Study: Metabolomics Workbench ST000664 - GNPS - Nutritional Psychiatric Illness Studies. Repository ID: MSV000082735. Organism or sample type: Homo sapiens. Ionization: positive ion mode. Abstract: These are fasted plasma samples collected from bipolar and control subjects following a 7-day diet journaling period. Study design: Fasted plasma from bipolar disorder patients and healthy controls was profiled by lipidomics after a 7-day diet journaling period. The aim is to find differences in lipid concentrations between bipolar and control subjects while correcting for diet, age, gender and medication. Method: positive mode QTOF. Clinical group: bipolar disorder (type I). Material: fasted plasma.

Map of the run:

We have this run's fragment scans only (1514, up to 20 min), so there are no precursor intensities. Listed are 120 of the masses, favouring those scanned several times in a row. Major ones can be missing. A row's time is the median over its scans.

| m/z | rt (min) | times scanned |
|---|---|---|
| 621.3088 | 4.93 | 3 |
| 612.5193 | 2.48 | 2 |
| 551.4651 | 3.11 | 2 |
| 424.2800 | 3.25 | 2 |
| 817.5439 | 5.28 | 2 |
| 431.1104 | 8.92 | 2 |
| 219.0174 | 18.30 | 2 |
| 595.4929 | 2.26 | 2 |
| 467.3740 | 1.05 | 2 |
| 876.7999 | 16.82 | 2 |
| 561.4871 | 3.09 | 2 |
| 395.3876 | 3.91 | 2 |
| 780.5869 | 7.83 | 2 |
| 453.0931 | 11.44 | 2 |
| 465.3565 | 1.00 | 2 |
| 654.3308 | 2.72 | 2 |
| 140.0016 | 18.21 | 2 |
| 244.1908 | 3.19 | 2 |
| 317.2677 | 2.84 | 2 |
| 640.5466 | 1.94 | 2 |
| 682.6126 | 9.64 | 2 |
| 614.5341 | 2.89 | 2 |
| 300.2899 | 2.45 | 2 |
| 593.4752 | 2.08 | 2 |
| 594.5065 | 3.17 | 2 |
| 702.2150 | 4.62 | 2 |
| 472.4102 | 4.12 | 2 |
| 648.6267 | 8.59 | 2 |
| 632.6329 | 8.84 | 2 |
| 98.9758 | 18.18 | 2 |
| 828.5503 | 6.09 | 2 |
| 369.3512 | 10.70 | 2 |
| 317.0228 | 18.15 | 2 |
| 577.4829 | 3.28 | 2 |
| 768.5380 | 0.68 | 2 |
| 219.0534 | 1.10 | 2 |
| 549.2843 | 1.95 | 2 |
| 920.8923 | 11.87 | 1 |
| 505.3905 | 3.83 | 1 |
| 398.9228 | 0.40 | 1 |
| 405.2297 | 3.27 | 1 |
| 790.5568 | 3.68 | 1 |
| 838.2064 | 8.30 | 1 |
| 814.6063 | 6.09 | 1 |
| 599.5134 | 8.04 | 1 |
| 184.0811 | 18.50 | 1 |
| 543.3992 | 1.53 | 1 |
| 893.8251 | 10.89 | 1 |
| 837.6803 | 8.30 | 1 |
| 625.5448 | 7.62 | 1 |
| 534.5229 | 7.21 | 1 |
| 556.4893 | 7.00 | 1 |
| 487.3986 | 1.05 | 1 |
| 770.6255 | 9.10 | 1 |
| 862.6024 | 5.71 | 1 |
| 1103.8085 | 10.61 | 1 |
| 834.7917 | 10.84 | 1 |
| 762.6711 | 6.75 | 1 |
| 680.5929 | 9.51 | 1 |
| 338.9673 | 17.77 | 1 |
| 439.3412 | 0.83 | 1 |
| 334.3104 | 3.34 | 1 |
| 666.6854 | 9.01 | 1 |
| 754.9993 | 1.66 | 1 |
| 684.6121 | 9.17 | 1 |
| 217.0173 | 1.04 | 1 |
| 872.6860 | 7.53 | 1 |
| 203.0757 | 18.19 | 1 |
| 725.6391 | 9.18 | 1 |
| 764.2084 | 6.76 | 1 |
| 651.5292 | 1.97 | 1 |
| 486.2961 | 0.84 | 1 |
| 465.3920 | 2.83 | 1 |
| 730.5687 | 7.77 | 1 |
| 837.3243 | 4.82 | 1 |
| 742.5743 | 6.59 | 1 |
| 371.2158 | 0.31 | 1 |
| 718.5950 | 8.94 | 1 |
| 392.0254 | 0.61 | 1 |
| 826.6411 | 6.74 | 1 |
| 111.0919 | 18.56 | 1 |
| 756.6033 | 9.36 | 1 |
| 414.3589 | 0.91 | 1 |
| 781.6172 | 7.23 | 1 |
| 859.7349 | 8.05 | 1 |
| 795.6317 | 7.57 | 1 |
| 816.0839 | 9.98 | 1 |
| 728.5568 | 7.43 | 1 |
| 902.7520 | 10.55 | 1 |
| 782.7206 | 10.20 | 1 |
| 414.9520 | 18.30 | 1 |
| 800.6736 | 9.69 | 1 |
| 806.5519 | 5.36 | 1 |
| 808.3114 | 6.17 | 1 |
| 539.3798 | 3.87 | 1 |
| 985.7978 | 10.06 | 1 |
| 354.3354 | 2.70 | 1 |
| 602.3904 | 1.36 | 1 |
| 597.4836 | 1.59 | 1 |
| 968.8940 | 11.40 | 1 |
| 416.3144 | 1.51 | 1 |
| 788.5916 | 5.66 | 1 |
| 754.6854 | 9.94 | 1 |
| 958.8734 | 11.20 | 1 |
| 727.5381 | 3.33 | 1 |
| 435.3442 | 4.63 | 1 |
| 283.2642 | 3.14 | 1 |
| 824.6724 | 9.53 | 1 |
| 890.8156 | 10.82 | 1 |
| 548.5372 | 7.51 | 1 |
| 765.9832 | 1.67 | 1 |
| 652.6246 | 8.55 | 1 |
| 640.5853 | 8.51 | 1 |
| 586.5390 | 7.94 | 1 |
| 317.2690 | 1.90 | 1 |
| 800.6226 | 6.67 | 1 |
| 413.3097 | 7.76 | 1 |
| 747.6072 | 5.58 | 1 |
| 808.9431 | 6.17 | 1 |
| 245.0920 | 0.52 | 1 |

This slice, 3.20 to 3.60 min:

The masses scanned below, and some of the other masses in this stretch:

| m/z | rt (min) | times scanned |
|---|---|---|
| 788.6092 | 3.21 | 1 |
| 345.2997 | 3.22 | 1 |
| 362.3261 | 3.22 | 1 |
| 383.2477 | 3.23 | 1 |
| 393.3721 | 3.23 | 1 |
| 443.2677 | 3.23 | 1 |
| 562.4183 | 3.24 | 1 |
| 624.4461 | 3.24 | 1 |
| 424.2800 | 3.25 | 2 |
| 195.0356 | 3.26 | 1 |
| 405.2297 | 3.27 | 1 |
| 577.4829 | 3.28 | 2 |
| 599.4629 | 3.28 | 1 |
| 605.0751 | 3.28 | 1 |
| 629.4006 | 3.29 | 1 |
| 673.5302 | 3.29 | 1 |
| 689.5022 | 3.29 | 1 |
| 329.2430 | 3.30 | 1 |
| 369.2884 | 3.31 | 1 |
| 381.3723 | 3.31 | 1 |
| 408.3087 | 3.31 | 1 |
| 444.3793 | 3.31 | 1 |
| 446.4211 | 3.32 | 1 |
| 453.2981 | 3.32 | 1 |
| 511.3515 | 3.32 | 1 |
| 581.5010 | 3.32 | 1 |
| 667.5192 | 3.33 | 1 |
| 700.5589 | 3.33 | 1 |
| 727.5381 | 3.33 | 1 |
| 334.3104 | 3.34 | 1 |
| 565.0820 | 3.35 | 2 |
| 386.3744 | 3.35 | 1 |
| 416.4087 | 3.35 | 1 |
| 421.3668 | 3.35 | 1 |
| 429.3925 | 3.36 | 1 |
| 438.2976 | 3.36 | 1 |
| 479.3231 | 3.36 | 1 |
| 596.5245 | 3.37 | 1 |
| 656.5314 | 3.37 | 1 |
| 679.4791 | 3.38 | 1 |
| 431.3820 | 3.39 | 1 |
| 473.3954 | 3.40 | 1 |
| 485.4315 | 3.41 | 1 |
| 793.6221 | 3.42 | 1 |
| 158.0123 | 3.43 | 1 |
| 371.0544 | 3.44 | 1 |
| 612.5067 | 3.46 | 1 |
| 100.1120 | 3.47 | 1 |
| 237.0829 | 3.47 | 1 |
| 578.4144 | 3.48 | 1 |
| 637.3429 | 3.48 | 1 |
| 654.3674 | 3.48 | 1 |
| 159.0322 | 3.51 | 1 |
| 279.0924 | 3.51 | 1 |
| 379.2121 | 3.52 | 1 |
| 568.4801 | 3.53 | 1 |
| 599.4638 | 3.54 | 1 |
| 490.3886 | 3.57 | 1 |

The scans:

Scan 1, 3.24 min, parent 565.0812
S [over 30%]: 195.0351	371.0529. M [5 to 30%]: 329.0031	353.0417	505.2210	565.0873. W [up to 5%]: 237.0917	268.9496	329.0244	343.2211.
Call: Ranked ion formulas (unconfirmed): C27H22N2O8PS+, score 0.57; C16H27N2O16P2+, score 0.17. Top candidate: [M+H]+ of C27H21N2O8PS.

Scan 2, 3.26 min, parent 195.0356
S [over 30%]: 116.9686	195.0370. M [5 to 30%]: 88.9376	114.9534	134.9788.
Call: Likely inorganic or metal-containing ion.

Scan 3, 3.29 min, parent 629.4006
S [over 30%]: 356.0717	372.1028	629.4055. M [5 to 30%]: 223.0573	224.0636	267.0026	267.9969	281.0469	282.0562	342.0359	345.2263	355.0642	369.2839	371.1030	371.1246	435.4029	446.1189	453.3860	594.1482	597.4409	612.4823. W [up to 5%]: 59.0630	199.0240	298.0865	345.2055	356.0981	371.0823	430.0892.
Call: Ion formula C35H58NaO8+; adduct and structure open. This ion alone may not settle the call.

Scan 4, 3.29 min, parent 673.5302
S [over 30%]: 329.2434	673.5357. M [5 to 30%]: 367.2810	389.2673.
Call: Ranked ion formulas (unconfirmed): C37H74N2O6P+, score 0.08.

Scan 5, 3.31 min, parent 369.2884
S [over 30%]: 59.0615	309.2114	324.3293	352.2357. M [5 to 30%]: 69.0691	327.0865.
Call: Low-mass fragments fit 69.0691 C5H9+, 59.0615 C2H7N2+.

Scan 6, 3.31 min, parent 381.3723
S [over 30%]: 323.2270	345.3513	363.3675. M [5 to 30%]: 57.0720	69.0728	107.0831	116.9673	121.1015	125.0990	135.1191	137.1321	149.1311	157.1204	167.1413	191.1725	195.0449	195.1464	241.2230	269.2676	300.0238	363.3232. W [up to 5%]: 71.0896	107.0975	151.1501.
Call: Precursor loses 2 H2O to 345.3513. Low-mass fragments fit 137.1321 C10H17+, 121.1015 C9H13+.

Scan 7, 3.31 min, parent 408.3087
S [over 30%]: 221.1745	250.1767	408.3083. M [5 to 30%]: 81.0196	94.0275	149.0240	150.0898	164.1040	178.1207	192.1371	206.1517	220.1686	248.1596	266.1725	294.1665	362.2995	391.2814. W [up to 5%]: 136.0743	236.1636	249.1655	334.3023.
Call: Best ion formula, uncertain: C24H42NO4+. This scan alone may not settle the call.

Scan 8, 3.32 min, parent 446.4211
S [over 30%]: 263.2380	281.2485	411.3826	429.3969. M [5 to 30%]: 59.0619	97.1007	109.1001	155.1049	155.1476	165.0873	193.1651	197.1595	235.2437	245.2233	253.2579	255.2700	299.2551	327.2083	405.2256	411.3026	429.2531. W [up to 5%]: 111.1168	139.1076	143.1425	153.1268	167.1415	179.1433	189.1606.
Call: Likely formula C26H52O4 ([M+NH4]+, ion C26H56NO4+).

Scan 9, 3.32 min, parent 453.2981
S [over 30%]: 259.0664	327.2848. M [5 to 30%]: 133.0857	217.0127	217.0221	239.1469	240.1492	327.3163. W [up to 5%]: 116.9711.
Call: Best ion formula, uncertain: C22H46O7P+. This scan alone may not settle the call.

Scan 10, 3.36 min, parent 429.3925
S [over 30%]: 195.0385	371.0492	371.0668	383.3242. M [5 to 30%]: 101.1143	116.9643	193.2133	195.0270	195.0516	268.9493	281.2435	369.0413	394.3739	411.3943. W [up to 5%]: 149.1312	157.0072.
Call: Elutes with scan 8, and the two masses fit one molecule, C26H52O4, as [M+NH4]+ there and [M+H]+ here. So this ion is probably C26H53O4+.

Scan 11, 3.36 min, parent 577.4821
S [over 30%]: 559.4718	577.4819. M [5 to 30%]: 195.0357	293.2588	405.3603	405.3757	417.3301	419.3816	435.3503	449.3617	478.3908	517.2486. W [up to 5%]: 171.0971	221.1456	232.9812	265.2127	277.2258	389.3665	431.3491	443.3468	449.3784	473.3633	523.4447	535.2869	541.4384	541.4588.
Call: Likely formula C36H64O5 ([M+H]+, ion C36H65O5+).
Fragment ions: 577.4819 = precursor; 559.4718 = C36H63O4+; 449.3617 = C28H49O4+; 435.3503 = C27H47O4+; 405.3757 = C27H49O2+; 405.3603 = C23H49O5+

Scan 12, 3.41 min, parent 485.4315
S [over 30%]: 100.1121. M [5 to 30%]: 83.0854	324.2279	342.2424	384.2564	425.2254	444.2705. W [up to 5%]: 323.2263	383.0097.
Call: Ranked ion formulas (unconfirmed): C28H57N2O4+, score 0.11. Low-mass fragments fit 100.1121 C6H14N+, 83.0854 C6H11+.

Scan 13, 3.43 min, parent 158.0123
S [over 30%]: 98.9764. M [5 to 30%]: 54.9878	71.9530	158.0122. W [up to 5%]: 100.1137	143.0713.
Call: Likely inorganic or metal-containing ion.

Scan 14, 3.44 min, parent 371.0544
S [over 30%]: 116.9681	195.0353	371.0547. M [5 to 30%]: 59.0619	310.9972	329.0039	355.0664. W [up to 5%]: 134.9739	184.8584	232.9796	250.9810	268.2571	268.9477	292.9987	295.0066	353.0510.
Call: Best ion formula, uncertain: C22H11O6+. Possibly formed in the source. Some main peaks are unassigned, so the spectrum may be mixed.

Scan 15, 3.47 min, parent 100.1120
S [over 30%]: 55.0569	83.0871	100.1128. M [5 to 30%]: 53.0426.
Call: Ion formula C6H14N+; adduct and structure open.

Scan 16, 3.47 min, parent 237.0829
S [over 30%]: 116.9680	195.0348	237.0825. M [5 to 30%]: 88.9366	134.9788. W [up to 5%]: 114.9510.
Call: Likely inorganic or metal-containing ion.

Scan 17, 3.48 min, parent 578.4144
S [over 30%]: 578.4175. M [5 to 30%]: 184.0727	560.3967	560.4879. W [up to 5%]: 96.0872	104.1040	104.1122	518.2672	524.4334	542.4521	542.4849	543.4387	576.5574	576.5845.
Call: Ion formula C30H61NO7P+; adduct and structure open.

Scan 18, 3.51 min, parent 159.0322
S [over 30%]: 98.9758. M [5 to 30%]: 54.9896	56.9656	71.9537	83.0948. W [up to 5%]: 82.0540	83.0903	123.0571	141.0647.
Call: Likely inorganic or metal-containing ion.

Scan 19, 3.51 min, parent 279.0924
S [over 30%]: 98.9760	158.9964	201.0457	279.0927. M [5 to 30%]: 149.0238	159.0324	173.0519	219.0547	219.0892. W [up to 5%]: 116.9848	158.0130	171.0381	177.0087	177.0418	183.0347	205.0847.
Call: Ion formula C18H16OP+; adduct and structure open. Some main peaks are unassigned, so the spectrum may be mixed.

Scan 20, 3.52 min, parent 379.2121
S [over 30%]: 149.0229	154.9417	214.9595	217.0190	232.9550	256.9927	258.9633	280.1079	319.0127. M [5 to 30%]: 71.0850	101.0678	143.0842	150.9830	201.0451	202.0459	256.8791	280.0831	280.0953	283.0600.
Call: Best ion formula, uncertain: C21H31O6+. This scan alone may not settle the call. Some main peaks are unassigned, so the spectrum may be mixed.

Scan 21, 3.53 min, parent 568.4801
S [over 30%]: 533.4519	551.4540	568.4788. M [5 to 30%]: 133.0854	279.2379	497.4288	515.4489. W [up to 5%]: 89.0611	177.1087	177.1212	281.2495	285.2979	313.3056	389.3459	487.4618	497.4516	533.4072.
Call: Best ion formula, uncertain: C30H66NO8+. This spectrum alone may not be enough to confirm it.

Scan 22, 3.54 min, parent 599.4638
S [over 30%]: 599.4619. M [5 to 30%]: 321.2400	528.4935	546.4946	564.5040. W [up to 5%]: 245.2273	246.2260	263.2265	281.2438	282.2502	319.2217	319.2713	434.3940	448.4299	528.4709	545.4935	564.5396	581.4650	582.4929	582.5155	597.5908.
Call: Best ion formula, uncertain: C36H64NaO5+. This ion alone may not settle the call.

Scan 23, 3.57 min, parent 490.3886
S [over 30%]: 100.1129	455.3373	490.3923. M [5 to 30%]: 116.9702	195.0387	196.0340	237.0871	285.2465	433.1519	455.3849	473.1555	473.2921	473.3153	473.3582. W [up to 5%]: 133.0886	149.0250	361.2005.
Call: Ion formula C30H52NO4+; adduct and structure open. This scan alone may not settle the call.

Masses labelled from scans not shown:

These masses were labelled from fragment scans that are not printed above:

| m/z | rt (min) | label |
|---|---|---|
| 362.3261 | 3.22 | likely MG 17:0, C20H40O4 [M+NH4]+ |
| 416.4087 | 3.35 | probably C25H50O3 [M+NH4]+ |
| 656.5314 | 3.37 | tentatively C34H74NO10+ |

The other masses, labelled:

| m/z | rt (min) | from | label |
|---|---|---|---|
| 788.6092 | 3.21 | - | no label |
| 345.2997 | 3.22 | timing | probably [M+H]+ of the molecule that gives 362.3261 (likely MG 17:0) |
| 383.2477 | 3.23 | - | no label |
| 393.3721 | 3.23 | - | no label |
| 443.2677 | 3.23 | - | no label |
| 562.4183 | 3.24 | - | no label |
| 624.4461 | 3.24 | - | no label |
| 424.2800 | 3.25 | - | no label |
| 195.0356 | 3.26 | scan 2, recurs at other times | probably an inorganic or metal-containing ion (perhaps background, or a peak's tail) |
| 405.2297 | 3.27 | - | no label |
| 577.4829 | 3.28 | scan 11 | probably C36H64O5 [M+H]+ |
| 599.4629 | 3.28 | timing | probably [M+Na]+ of the molecule that gives 577.4829 (C36H64O5) |
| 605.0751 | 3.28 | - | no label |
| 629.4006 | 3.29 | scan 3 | probably C35H58NaO8+ |
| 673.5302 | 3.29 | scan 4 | no label |
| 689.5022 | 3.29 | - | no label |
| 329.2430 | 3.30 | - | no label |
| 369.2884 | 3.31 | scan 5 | no label |
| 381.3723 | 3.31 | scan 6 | no label |
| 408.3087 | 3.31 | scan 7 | tentatively C24H42NO4+ |
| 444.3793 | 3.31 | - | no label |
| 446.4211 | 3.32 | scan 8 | probably C26H52O4 [M+NH4]+ |
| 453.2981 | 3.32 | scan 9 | tentatively C22H46O7P+ |
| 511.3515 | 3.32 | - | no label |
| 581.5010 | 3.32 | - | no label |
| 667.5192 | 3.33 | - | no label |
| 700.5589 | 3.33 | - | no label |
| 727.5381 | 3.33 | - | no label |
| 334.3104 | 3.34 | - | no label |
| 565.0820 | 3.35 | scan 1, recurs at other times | no label (perhaps background, or a peak's tail) |
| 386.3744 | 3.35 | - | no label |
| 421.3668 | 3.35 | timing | probably [M+Na]+ of the molecule that gives 416.4087 (C25H50O3) |
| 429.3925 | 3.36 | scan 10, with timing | probably [M+H]+ of the molecule that gives 446.4211 (C26H52O4) |
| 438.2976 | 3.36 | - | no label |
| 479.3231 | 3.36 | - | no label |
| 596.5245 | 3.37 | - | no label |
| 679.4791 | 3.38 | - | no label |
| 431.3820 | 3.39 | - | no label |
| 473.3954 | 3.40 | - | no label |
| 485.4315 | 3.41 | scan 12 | no label |
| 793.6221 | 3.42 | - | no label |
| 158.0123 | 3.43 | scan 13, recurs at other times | probably an inorganic or metal-containing ion (perhaps background, or a peak's tail) |
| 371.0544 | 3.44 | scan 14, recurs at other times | tentatively C22H11O6+ (the spectrum may be mixed) (perhaps background, or a peak's tail) |
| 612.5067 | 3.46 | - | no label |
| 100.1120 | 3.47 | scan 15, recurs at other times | probably C6H14N+ (perhaps background, or a peak's tail) |
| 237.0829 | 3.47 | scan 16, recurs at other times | probably an inorganic or metal-containing ion (perhaps background, or a peak's tail) |
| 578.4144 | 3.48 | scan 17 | probably C30H61NO7P+ |
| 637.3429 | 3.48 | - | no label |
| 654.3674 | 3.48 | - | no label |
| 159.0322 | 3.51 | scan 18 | probably an inorganic or metal-containing ion |
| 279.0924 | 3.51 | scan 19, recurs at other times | probably C18H16OP+ (the spectrum may be mixed) (perhaps background, or a peak's tail) |
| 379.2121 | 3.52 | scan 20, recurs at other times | tentatively C21H31O6+ (the spectrum may be mixed) (perhaps background, or a peak's tail) |
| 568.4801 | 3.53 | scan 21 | tentatively C30H66NO8+ |
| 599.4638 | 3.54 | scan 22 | tentatively C36H64NaO5+ |
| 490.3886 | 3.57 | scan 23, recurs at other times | probably C30H52NO4+ (perhaps background, or a peak's tail) |

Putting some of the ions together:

- At 3.22 min, 2 masses probably come from one molecule, likely MG 17:0 (C20H40O4): 362.3261 [M+NH4]+ and 345.2997 [M+H]+.
- At 3.28 min, 2 masses probably come from one molecule, C36H64O5: 577.4829 [M+H]+ and 599.4629 [M+Na]+.
- At 3.32 min, 2 masses probably come from one molecule, C26H52O4: 446.4211 [M+NH4]+ and 429.3925 [M+H]+.
- At 3.35 min, 2 masses probably come from one molecule, C25H50O3: 416.4087 [M+NH4]+ and 421.3668 [M+Na]+.